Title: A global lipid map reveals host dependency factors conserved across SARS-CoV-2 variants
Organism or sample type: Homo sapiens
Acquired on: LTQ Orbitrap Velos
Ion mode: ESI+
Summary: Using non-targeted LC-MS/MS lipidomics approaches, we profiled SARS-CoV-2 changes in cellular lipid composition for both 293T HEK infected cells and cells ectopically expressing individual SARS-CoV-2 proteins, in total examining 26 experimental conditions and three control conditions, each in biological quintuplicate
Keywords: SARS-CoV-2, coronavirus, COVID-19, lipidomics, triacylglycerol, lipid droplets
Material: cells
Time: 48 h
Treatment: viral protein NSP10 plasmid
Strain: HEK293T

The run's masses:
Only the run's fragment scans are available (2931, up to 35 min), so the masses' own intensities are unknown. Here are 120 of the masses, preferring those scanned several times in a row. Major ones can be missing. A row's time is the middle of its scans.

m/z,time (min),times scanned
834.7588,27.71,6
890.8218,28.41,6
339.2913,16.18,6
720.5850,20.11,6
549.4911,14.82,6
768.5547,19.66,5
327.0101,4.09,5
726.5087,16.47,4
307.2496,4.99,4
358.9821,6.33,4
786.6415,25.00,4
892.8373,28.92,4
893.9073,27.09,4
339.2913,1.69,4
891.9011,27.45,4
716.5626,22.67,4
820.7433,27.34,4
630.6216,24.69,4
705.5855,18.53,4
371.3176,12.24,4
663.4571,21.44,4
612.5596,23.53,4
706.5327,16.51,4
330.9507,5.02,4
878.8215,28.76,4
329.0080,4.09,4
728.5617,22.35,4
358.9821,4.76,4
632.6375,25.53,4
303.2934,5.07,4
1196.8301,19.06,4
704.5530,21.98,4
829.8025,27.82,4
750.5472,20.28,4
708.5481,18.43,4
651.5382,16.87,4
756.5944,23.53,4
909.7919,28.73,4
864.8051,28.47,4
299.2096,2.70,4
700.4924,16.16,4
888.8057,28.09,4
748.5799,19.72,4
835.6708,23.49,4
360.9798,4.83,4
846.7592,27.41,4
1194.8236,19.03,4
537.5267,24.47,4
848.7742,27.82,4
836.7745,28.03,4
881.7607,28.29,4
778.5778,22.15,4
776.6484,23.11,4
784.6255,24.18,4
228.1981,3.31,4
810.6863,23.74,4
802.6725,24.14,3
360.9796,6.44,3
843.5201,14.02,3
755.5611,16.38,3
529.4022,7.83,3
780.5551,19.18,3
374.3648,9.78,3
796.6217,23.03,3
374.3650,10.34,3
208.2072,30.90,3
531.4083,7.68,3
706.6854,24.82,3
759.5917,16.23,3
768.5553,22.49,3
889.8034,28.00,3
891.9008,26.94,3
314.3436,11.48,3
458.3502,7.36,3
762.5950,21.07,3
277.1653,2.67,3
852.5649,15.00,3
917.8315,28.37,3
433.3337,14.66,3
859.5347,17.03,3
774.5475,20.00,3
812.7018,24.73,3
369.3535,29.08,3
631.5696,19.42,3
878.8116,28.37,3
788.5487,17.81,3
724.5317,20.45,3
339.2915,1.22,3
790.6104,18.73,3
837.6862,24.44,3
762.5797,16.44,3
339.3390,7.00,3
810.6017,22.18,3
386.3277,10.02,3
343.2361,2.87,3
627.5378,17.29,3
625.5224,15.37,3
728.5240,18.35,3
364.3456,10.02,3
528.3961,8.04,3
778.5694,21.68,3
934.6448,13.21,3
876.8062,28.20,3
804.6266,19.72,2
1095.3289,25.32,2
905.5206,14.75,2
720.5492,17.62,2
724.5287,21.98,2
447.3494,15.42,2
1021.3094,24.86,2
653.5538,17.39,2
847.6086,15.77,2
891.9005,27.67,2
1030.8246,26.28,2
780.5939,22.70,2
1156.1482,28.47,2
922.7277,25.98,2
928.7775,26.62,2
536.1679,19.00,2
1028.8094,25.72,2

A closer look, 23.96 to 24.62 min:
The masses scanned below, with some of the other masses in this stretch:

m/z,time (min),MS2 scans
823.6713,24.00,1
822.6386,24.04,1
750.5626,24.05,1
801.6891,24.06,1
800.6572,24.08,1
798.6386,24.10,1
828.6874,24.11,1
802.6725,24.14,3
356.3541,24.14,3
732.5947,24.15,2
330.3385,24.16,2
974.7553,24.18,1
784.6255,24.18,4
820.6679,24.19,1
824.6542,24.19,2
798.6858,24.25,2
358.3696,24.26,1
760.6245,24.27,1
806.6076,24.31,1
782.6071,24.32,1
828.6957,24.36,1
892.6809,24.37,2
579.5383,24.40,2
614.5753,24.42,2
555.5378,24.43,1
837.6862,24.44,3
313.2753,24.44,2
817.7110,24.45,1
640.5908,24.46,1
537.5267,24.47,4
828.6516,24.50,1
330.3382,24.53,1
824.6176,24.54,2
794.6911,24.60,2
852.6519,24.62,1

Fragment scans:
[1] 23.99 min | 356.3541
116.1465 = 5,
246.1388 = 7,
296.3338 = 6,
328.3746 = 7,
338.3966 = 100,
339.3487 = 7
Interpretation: Composition C22H46NO2+; not identified further. Some main peaks are unassigned, so the spectrum may be mixed.

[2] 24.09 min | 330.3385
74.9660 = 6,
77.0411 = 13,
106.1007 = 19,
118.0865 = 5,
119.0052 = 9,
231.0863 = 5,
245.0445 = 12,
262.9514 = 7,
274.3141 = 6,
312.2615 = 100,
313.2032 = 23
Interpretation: Tentative composition C20H44NO2+. Some main peaks are unassigned, so the spectrum may be mixed.

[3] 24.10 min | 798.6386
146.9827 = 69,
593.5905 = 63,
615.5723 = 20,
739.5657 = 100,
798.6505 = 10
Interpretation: Likely the lipid PC O-36:0 (C44H90NO7P, [M+Na]+). Confidence 0.76.
Assigned peaks:
m/z 146.9827 C2H5NaO4P+
m/z 593.5905 C39H77O3+
m/z 739.5657 C41H81NaO7P+

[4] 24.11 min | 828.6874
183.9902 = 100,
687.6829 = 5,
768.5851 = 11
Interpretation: Tentative composition C48H95NO7P+. This scan alone may not settle the call.

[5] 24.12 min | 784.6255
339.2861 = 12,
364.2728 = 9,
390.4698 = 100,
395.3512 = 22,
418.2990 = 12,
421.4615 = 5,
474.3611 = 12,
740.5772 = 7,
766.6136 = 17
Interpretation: Tentative composition C45H87NO7P+. Some main peaks are unassigned, so the spectrum may be mixed.

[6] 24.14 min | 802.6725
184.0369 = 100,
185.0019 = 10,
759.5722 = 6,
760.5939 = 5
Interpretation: Composition C46H93NO7P+; not identified further. This scan alone may not settle the call.

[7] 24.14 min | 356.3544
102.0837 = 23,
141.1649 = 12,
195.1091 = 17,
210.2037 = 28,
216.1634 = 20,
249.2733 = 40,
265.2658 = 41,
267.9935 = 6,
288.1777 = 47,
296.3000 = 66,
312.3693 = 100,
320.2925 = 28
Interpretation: Composition C22H46NO2+; not identified further.

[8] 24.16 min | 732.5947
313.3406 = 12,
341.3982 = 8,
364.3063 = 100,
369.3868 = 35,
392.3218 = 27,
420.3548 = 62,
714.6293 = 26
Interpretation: Tentative composition C41H83NO7P+. This scan alone may not settle the call.

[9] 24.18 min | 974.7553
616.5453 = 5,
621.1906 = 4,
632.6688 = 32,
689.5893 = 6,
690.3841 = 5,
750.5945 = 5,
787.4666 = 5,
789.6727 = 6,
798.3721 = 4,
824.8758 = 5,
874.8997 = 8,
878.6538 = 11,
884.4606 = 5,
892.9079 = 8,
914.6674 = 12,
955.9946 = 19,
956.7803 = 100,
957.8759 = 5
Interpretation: Tentative composition C54H104NO13+. This scan alone may not settle the call. Some main peaks are unassigned, so the spectrum may be mixed.

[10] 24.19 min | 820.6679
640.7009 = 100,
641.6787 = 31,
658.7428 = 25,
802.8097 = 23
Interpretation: Tentative composition C47H91NNaO8+. Another ion of the same compound would help confirm this.

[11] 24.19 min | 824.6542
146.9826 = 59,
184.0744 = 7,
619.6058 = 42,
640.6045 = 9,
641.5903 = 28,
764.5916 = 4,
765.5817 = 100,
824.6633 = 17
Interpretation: Tentative composition C46H92NNaO7P+. Confidence 0.64.
Assigned peaks:
m/z 146.9826 C2H5NaO4P+
m/z 619.6058 C41H79O3+
m/z 765.5817 C43H83NaO7P+
m/z 824.6633 precursor

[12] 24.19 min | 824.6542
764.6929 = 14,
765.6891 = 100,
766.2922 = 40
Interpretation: Tentative composition C46H92NNaO7P+. Another ion of the same compound would help confirm this.

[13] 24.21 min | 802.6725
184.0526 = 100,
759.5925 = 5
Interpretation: Tentative composition C46H93NO7P+. This scan alone may not settle the call. Confidence 0.85.

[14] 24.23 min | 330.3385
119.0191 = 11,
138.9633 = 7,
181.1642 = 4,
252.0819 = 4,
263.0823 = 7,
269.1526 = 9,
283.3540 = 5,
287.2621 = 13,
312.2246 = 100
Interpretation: Tentative composition C20H44NO2+. Some main peaks are unassigned, so the spectrum may be mixed.

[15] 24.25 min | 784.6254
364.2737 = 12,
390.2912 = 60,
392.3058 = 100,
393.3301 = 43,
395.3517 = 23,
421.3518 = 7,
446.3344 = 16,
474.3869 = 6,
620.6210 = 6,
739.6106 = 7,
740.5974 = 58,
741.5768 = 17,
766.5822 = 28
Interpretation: Likely the lipid PE O-40:3 (C45H86NO7P, [M+H]+). Confidence 0.77.
Assigned peaks:
m/z 740.5974 C43H83NO6P+

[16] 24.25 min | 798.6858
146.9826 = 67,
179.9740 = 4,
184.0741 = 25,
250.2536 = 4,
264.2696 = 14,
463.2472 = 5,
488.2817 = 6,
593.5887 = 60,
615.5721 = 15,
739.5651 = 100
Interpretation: Tentative composition C47H92NO8+. This scan alone may not settle the call.

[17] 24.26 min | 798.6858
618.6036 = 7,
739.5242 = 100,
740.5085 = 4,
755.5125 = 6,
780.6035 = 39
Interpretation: Tentative composition C47H92NO8+. Some main peaks are unassigned, so the spectrum may be mixed.

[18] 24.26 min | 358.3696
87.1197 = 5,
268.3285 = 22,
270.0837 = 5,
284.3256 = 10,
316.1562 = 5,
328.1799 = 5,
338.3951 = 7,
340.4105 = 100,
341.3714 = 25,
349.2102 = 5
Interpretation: Tentative composition C22H48NO2+.

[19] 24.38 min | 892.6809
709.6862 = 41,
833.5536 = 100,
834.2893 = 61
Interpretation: Composition C50H96NNaO8P+; not identified further. This scan alone may not settle the call. Some main peaks are unassigned, so the spectrum may be mixed.

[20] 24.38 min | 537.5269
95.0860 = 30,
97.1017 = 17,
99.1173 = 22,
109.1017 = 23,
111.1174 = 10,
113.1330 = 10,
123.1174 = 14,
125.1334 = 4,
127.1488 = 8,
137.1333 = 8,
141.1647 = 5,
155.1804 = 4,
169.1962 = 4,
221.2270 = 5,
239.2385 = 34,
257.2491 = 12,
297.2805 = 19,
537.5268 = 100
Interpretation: Candidate ion formulas, none certain: C35H69O3+ 0.89. Top candidate: [M+H]+ of C35H68O3. If C35H69O3+: assigned ions: 297.2805 C19H37O2+, 257.2491 C16H33O2+, 239.2385 C16H31O+, 221.2270 C16H29+, 169.1962 C12H25+, 155.1804 C11H23+, 141.1647 C10H21+, 137.1333 C10H17+, 127.1488 C9H19+, 125.1334 C9H17+, 123.1174 C9H15+, 113.1330 C8H17+, 111.1174 C8H15+, 109.1017 C8H13+, 99.1173 C7H15+, 97.1017 C7H13+, 95.0860 C7H11+. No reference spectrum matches.

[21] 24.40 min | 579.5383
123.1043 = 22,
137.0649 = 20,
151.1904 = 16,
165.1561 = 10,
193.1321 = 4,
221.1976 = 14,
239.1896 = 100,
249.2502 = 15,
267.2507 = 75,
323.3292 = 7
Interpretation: Composition C37H71O4+; not identified further. This scan alone may not settle the call. Some main peaks are unassigned, so the spectrum may be mixed.

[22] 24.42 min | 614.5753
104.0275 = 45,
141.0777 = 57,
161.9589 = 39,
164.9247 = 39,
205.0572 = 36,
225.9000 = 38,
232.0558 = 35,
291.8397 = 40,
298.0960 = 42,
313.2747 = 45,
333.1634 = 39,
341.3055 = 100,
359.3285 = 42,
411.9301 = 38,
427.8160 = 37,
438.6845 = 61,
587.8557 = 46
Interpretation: Tentative composition C37H76NO5+.

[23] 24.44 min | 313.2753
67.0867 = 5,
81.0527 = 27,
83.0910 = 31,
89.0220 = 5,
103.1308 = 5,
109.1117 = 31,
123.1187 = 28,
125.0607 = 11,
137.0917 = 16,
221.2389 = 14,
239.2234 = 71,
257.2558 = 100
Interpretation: Composition C19H37O3+; not identified further. This scan alone may not settle the call. Some main peaks are unassigned, so the spectrum may be mixed.

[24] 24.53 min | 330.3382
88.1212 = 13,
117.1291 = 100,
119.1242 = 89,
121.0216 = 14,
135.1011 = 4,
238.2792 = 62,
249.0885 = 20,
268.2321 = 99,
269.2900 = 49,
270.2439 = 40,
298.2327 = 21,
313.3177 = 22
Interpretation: Tentative composition C20H44NO2+. Some main peaks are unassigned, so the spectrum may be mixed.

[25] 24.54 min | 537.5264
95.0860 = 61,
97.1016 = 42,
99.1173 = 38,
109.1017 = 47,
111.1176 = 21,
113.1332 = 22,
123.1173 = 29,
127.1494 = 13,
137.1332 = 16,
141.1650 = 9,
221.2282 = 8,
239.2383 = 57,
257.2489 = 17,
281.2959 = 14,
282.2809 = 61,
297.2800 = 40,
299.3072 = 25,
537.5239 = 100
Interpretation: By mass alone: 141.1650 C10H21+, 137.1332 C10H17+, 127.1494 C9H19+, 123.1173 C9H15+, 113.1332 C8H17+, 111.1176 C8H15+, 109.1017 C8H13+, 99.1173 C7H15+, 97.1016 C7H13+, 95.0860 C7H11+. Formula: undetermined. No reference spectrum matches.

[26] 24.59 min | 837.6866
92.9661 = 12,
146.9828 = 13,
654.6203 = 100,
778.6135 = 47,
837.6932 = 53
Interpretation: Likely the lipid SM 42:1;O2 (C47H95N2O6P, [M+Na]+). Confidence 0.82.
Assigned peaks:
m/z 146.9828 C2H5NaO4P+
m/z 778.6135 C44H86NNaO6P+
m/z 837.6932 precursor

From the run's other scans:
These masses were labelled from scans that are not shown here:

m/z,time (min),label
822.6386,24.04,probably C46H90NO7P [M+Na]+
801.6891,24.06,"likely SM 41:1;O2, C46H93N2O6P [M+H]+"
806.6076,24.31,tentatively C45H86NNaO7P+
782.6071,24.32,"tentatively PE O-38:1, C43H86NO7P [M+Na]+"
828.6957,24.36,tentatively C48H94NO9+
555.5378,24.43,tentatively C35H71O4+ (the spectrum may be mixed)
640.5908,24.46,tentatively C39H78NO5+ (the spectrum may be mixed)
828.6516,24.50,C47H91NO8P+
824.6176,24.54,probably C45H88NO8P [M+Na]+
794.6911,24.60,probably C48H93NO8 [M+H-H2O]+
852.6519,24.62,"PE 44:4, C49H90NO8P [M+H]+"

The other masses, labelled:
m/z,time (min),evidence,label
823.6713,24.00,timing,probably [M+Na]+ of the molecule that gives 801.6891 (likely SM 41:1;O2)
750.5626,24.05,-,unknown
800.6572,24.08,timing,probably [M+H]+ of the molecule that gives 822.6386 (C46H90NO7P)
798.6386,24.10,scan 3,"likely PC O-36:0, C44H90NO7P [M+Na]+"
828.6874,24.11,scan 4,tentatively C48H95NO7P+
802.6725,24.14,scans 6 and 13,probably C46H93NO7P+
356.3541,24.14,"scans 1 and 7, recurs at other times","probably C22H46NO2+ (the spectrum may be mixed) (perhaps background, or a peak's tail)"
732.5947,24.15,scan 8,tentatively C41H83NO7P+
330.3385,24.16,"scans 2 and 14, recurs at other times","tentatively C20H44NO2+ (the spectrum may be mixed) (perhaps background, or a peak's tail)"
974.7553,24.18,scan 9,tentatively C54H104NO13+ (the spectrum may be mixed)
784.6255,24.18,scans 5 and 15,"likely PE O-40:3, C45H86NO7P [M+H]+"
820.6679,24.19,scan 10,tentatively C47H91NNaO8+
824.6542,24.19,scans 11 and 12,tentatively C46H92NNaO7P+
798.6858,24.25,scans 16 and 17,tentatively C47H92NO8+
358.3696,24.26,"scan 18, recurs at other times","tentatively C22H48NO2+ (perhaps background, or a peak's tail)"
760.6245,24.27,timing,probably [M+H]+ of the molecule that gives 782.6071 (tentatively PE O-38:1)
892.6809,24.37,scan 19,probably C50H96NNaO8P+ (the spectrum may be mixed)
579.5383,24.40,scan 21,probably C37H71O4+ (the spectrum may be mixed)
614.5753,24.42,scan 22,tentatively C37H76NO5+
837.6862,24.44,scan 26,"likely SM 42:1;O2, C47H95N2O6P [M+Na]+"
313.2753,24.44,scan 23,probably C19H37O3+ (the spectrum may be mixed)
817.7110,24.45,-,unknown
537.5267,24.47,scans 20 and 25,unknown
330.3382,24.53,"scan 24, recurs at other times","tentatively C20H44NO2+ (the spectrum may be mixed) (perhaps background, or a peak's tail)"

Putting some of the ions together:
- At 24.04 min, 2 masses probably come from one molecule, C46H90NO7P: 822.6386 [M+Na]+ and 800.6572 [M+H]+.
- At 24.06 min, 2 masses probably come from one molecule, likely SM 41:1;O2 (C46H93N2O6P): 801.6891 [M+H]+ and 823.6713 [M+Na]+.
- At 24.32 min, 2 masses probably come from one molecule, tentatively PE O-38:1 (C43H86NO7P): 782.6071 [M+Na]+ and 760.6245 [M+H]+.